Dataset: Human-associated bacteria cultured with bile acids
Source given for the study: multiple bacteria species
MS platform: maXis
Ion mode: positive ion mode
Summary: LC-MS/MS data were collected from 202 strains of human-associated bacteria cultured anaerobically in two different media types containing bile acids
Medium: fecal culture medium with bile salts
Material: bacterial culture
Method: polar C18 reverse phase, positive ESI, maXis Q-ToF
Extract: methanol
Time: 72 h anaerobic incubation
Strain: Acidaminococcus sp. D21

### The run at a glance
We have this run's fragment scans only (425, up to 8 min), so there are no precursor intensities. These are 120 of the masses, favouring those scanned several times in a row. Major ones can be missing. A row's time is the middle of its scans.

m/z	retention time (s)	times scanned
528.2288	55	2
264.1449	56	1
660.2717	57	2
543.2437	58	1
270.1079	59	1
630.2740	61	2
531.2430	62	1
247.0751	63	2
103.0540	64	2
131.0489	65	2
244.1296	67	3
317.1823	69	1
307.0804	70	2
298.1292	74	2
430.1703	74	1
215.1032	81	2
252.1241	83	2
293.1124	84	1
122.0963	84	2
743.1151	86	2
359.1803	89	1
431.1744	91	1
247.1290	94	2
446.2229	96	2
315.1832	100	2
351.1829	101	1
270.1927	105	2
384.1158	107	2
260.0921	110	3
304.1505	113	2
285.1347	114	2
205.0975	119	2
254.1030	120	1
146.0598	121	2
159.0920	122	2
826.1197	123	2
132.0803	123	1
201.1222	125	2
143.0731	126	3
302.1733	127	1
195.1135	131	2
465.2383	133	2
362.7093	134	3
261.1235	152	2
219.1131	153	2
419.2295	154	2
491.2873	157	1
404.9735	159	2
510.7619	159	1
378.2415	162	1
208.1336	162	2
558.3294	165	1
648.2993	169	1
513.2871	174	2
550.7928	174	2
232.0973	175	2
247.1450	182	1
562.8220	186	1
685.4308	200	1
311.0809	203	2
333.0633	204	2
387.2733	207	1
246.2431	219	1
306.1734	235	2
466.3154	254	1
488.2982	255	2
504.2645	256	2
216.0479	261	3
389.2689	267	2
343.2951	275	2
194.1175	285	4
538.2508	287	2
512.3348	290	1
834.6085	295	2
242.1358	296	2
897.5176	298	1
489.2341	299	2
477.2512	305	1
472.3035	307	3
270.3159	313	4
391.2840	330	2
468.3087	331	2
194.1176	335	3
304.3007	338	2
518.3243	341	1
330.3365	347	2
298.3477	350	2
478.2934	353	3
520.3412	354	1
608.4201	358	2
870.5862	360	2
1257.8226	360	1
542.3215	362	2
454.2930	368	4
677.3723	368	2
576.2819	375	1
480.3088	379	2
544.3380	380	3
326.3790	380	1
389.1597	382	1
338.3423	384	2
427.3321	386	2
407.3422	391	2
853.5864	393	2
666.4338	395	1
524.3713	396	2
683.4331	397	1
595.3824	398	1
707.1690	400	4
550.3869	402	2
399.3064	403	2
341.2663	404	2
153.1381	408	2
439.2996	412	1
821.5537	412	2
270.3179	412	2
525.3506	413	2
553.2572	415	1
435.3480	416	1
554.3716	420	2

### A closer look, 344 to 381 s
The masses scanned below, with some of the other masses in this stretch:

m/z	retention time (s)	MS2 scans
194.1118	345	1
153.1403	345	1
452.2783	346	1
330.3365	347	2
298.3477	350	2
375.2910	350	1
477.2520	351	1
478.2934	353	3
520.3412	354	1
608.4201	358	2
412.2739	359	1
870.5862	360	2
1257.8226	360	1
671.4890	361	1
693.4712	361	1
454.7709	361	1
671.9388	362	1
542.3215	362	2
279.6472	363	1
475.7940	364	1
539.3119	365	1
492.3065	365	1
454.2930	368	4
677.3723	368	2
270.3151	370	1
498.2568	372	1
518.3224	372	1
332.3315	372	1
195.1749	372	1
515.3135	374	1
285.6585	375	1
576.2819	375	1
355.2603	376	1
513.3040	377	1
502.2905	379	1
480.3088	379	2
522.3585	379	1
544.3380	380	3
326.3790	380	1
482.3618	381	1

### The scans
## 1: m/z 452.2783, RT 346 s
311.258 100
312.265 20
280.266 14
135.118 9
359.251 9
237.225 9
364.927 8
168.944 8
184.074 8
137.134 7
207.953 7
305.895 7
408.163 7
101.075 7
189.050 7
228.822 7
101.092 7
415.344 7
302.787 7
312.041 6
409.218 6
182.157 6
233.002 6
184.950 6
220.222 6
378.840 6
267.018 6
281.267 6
Tentative composition C21H43NO7P+. Likely class: Glycerophospholipids.
Peaks: 311.258: C19H35O3+

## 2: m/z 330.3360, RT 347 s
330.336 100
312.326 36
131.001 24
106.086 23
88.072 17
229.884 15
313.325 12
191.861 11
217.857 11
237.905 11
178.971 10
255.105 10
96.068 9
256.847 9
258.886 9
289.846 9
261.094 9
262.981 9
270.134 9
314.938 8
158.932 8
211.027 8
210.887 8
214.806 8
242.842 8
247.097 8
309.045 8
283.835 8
Tentative composition C20H44NO2+.

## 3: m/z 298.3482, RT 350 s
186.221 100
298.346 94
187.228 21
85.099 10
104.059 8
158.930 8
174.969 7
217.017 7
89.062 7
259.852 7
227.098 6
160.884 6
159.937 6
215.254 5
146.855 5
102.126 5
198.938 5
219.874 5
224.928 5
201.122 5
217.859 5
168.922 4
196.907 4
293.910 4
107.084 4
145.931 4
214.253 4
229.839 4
Composition C20H44N+; not identified further. Likely class: Organonitrogen compounds. This scan alone may not settle the call.
Peaks: 298.346: C20H44N+ precursor; 214.253: C14H32N+ (C6H12 lost); 186.221: C12H28N+

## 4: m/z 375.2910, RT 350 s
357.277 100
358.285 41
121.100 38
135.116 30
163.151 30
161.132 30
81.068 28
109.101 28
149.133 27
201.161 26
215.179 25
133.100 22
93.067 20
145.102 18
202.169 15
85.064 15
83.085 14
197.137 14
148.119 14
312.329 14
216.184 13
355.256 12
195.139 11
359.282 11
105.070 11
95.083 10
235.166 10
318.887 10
Composition C24H39O3+; not identified further.

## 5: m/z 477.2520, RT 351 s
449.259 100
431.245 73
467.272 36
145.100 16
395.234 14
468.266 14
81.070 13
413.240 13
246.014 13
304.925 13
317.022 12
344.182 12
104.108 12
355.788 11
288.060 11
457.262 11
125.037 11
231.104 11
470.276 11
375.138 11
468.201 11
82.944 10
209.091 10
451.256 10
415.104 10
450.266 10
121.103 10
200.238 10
Losses from the precursor: CH2O2 to 431.245. By mass alone: 145.100 C11H13+, 104.108 C5H14NO+, 81.070 C6H9+.

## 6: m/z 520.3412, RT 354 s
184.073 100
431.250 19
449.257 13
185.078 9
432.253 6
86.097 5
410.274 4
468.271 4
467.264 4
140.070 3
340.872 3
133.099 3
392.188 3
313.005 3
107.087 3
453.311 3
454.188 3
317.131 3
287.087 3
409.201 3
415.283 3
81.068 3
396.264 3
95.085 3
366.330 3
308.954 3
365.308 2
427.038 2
Tentatively the lipid LPC 18:2 (C26H50NO7P, [M+H]+).
Peaks: 184.073: C5H15NO4P+; 86.097: C5H12N+

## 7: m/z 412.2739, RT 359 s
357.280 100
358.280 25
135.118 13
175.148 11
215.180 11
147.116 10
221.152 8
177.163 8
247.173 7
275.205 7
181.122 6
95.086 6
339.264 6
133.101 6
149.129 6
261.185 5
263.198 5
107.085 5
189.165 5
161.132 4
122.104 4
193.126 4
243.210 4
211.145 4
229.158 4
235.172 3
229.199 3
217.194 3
By mass alone: 147.116 C11H15+, 133.101 C10H13+, 95.086 C7H11+.

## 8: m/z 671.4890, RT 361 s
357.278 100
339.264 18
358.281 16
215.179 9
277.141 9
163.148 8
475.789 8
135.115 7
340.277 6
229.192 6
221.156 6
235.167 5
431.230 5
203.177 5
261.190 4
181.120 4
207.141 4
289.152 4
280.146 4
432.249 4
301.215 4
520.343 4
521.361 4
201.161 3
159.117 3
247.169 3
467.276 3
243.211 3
Tentative composition C41H67O7+. This scan alone may not settle the call.
Candidates for C41H66O7 [M+H]+, with the chance of each: CC(CCC(=O)O)C1CCC2C3CCC4CC(OC5OC6OC(C)(C)C7CCC8C(C)CCC(C5C)C68O7)CCC4(C)C3CC(O)C12C, p=0.11; other, p=0.89
Peaks: 357.278: C24H37O2+; 215.179: C16H23+; 163.148: C12H19+

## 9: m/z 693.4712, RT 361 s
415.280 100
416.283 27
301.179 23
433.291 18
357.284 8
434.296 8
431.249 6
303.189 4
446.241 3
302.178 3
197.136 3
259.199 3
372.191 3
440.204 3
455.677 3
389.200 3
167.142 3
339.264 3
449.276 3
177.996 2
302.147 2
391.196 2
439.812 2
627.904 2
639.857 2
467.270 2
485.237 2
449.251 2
Tentative composition C41H66NaO7+. This ion alone may not settle the call.
Peaks: 433.291: C24H42NaO5+; 415.280: C24H40NaO4+; 301.179: C19H25O3+

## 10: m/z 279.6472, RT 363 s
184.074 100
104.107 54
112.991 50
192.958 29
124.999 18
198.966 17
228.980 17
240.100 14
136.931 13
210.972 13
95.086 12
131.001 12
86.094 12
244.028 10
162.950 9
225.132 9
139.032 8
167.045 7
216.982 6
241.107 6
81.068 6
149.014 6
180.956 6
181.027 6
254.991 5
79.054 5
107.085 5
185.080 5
No annotation.

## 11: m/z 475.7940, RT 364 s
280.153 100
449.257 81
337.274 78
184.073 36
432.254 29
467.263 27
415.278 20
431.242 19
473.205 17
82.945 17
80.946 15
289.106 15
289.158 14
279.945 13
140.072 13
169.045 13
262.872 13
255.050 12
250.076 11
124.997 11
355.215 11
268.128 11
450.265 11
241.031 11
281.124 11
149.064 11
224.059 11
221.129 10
Unknown.

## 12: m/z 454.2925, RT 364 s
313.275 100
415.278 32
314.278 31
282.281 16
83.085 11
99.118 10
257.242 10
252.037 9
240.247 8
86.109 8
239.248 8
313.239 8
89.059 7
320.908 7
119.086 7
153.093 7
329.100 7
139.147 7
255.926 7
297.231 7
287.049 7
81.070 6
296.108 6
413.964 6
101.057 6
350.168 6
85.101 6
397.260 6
Lipid: LPE 16:0 (C21H44NO7P, [M+H]+).
Peaks: 119.086: C9H11+; 89.059: C4H9O2+; 85.101: C6H13+; 83.085: C6H11+; 81.070: C6H9+

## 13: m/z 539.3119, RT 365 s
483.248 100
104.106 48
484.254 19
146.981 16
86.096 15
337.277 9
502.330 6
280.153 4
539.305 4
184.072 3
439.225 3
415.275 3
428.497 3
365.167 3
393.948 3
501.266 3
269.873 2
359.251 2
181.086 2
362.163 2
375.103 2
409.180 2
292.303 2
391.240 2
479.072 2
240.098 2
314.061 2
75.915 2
Losses from the precursor: C4H8 to 483.248. By mass alone: 104.106 C5H14NO+, 86.096 C5H12N+. Possible markers: 104.106 (choline).

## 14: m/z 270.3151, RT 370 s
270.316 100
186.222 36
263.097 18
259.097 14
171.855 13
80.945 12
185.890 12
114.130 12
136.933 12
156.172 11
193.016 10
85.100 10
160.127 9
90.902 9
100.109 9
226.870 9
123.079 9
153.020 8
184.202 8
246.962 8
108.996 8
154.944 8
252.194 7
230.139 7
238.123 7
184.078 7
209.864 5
Composition C18H40N+; not identified further.

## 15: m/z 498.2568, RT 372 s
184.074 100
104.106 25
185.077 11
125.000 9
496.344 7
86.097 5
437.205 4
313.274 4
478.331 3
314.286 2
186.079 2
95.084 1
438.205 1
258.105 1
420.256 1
Comes out with scan 12, and the two masses fit one molecule, C21H44NO7P, as [M+H]+ there and [M+2Na-H]+ here. From this scan alone: By mass alone: 104.106 C5H14NO+, 86.097 C5H12N+. Possible markers: 104.106 (choline).

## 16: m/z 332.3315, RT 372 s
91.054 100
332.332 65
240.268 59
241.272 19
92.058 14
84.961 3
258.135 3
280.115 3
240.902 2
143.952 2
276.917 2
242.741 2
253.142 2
[M]+ of C23H42N; a weak lead is Benzyl-dimethyl-tetradecylammonium, CCCCCCCCCCCCCC[N+](C)(C)Cc1ccccc1 or something close to it. Likely class: Benzene and substituted derivatives. This scan alone may not settle the call.
Peaks: 332.332: C23H42N+ precursor; 240.268: C16H34N+ (C7H8 lost); 91.054: C7H7+

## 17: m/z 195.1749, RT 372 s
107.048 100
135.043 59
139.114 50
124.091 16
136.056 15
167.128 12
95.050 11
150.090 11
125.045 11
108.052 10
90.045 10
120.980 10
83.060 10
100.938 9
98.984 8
Composition C13H23O+; not identified further. This scan alone may not settle the call. Some main peaks are unassigned, so the spectrum may be mixed.

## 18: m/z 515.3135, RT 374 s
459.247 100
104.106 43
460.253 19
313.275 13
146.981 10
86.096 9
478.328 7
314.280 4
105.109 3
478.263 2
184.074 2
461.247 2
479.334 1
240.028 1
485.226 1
By mass alone: 104.106 C5H14NO+, 86.096 C5H12N+. Possible markers: 104.106 (choline).

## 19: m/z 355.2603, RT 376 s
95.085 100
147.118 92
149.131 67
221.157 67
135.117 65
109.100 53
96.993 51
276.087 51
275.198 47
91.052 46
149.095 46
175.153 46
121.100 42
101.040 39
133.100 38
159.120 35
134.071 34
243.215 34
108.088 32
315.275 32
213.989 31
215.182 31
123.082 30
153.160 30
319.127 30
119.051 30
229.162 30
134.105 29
By mass alone: 149.131 C11H17+, 135.117 C10H15+, 133.100 C10H13+, 121.100 C9H13+, 109.100 C8H13+, 95.085 C7H11+.

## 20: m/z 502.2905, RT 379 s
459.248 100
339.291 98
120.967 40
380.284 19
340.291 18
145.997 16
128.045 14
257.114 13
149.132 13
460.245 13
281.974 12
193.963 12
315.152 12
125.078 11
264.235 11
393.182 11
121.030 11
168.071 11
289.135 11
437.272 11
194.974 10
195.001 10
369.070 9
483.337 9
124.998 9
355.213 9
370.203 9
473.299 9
Probably LPE 18:1, C23H46NO7P, as [M+Na]+.
Peaks: 460.245: C20H40NNaO7P+ (C3H6 lost); 459.248: C21H41NaO7P+ (C2H5N lost); 339.291: C21H39O3+; 149.132: C11H17+; 145.997: C2H6NNaO3P+

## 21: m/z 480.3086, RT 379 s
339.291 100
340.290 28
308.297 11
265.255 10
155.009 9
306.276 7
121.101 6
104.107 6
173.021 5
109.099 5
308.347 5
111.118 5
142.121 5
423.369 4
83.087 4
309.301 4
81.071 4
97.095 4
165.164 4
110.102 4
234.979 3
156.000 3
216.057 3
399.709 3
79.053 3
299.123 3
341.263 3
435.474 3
Appears at about the same time as scan 20, and the two masses fit one molecule, C23H46NO7P, as [M+Na]+ there and [M+H]+ here. lysophosphatidylethanolamine; LPE 18:1; C23H46NO7P; [M+H]+.
Peaks: 339.291: C21H39O3+; 173.021: C3H10O6P+; 155.009: C3H8O5P+; 121.101: C9H13+

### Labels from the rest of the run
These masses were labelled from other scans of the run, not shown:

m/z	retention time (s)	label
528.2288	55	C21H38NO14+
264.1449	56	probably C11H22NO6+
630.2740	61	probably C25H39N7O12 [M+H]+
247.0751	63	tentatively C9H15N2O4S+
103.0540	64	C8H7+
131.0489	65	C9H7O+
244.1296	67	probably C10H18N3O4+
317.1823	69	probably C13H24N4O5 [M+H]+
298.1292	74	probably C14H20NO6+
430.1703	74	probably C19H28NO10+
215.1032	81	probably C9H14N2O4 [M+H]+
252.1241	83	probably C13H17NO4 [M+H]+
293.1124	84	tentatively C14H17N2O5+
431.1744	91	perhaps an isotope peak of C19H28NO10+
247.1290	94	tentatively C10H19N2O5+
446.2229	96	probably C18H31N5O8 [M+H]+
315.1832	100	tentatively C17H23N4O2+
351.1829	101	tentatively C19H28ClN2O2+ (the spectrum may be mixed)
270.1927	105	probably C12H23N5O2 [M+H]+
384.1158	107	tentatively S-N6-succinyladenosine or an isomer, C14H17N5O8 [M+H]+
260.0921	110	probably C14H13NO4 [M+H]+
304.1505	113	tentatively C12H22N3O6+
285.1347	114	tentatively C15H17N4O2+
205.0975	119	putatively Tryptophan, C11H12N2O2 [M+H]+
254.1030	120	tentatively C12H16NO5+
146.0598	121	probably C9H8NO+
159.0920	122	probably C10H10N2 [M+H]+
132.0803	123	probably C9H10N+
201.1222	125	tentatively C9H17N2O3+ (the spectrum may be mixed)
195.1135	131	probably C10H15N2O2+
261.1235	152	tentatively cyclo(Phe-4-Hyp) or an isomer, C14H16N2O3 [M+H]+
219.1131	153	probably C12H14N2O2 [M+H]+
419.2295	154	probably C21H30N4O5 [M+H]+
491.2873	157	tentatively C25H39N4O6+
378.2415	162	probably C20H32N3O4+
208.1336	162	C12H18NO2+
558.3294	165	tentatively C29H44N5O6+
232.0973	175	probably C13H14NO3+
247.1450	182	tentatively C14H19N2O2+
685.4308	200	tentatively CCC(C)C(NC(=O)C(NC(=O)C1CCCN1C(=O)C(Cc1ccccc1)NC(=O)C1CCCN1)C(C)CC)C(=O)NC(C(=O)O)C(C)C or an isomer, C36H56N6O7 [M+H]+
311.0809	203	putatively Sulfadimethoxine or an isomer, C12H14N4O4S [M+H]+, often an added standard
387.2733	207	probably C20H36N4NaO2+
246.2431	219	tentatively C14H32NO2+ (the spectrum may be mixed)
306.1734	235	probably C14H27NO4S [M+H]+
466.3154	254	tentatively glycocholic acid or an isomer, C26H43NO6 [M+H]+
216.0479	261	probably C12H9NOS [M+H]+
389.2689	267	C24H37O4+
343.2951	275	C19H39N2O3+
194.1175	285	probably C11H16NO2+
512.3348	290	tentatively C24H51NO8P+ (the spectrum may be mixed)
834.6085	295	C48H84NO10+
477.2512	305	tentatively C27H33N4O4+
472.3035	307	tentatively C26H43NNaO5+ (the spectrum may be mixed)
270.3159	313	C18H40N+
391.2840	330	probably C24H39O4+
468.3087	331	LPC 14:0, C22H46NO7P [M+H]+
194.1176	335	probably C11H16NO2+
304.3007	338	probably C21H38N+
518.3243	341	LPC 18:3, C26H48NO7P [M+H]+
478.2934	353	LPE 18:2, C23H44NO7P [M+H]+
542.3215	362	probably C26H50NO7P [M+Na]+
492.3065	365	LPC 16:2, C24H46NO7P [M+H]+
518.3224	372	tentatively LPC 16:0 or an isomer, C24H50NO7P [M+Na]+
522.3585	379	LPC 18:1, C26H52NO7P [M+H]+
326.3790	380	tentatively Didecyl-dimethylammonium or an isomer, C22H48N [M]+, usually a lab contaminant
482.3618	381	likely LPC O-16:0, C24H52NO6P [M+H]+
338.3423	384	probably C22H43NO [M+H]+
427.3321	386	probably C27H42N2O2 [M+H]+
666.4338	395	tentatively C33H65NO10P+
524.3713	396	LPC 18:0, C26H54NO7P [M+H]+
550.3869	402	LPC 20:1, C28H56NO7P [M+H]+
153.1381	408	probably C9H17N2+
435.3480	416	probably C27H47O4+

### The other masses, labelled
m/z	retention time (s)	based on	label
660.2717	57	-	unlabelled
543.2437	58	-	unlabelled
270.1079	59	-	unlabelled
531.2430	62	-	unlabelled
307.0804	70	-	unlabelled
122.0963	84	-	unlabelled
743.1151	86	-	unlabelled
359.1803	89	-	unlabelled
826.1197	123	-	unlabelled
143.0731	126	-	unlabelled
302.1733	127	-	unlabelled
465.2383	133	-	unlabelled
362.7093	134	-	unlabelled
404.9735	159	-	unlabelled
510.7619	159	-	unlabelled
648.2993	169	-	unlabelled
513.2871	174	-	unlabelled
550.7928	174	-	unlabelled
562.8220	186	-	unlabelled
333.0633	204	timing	probably [M+Na]+ of the molecule that gives 311.0809 (putatively Sulfadimethoxine or an isomer), often an added standard
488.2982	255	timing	probably [M+Na]+ of the molecule that gives 466.3154 (tentatively glycocholic acid or an isomer)
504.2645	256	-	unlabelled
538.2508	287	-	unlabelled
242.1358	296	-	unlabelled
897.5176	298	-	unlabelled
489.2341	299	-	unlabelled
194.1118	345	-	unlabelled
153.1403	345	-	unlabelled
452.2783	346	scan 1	tentatively C21H43NO7P+
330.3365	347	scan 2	tentatively C20H44NO2+
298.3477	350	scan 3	probably C20H44N+
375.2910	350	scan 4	probably C24H39O3+
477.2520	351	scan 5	unlabelled
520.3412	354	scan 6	tentatively LPC 18:2, C26H50NO7P [M+H]+
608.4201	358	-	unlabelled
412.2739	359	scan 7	unlabelled
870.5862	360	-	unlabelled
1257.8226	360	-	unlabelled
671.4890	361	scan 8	tentatively C41H67O7+
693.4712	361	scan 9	tentatively C41H66NaO7+
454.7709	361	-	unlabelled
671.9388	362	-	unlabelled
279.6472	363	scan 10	unlabelled
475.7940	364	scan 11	unlabelled
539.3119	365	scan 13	unlabelled
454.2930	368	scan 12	LPE 16:0, C21H44NO7P [M+H]+
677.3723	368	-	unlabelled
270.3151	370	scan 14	probably C18H40N+
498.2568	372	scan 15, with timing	probably [M+2Na-H]+ of the molecule that gives 454.2930 (LPE 16:0)
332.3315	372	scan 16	tentatively Benzyl-dimethyl-tetradecylammonium or an isomer, C23H42N [M]+, usually a lab contaminant
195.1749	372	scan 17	probably C13H23O+ (the spectrum may be mixed)
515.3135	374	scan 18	unlabelled
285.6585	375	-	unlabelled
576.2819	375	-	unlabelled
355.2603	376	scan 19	unlabelled
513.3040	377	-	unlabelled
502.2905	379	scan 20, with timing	probably [M+Na]+ of the molecule that gives 480.3088 (LPE 18:1)
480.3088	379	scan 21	LPE 18:1, C23H46NO7P [M+H]+
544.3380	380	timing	probably [M+Na]+ of the molecule that gives 522.3585 (LPC 18:1)
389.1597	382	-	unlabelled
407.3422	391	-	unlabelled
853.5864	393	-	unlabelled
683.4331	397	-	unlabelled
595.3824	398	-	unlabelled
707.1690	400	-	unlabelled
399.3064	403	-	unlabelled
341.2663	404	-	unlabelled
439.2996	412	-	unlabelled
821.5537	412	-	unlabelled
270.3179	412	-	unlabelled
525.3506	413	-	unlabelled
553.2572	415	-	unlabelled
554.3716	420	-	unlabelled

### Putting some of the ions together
- At 203 s, 2 masses probably come from one molecule, putatively Sulfadimethoxine or an isomer (C12H14N4O4S), often an added standard: 311.0809 [M+H]+ and 333.0633 [M+Na]+.
- At 254 s, 2 masses probably come from one molecule, tentatively glycocholic acid or an isomer (C26H43NO6): 466.3154 [M+H]+ and 488.2982 [M+Na]+.
- At 368 s, 2 masses probably come from one molecule, LPE 16:0 (C21H44NO7P): 454.2930 [M+H]+ and 498.2568 [M+2Na-H]+.
- At 379 s, 2 masses probably come from one molecule, LPE 18:1 (C23H46NO7P): 480.3088 [M+H]+ and 502.2905 [M+Na]+.
- At 379 s, 2 masses probably come from one molecule, LPC 18:1 (C26H52NO7P): 522.3585 [M+H]+ and 544.3380 [M+Na]+.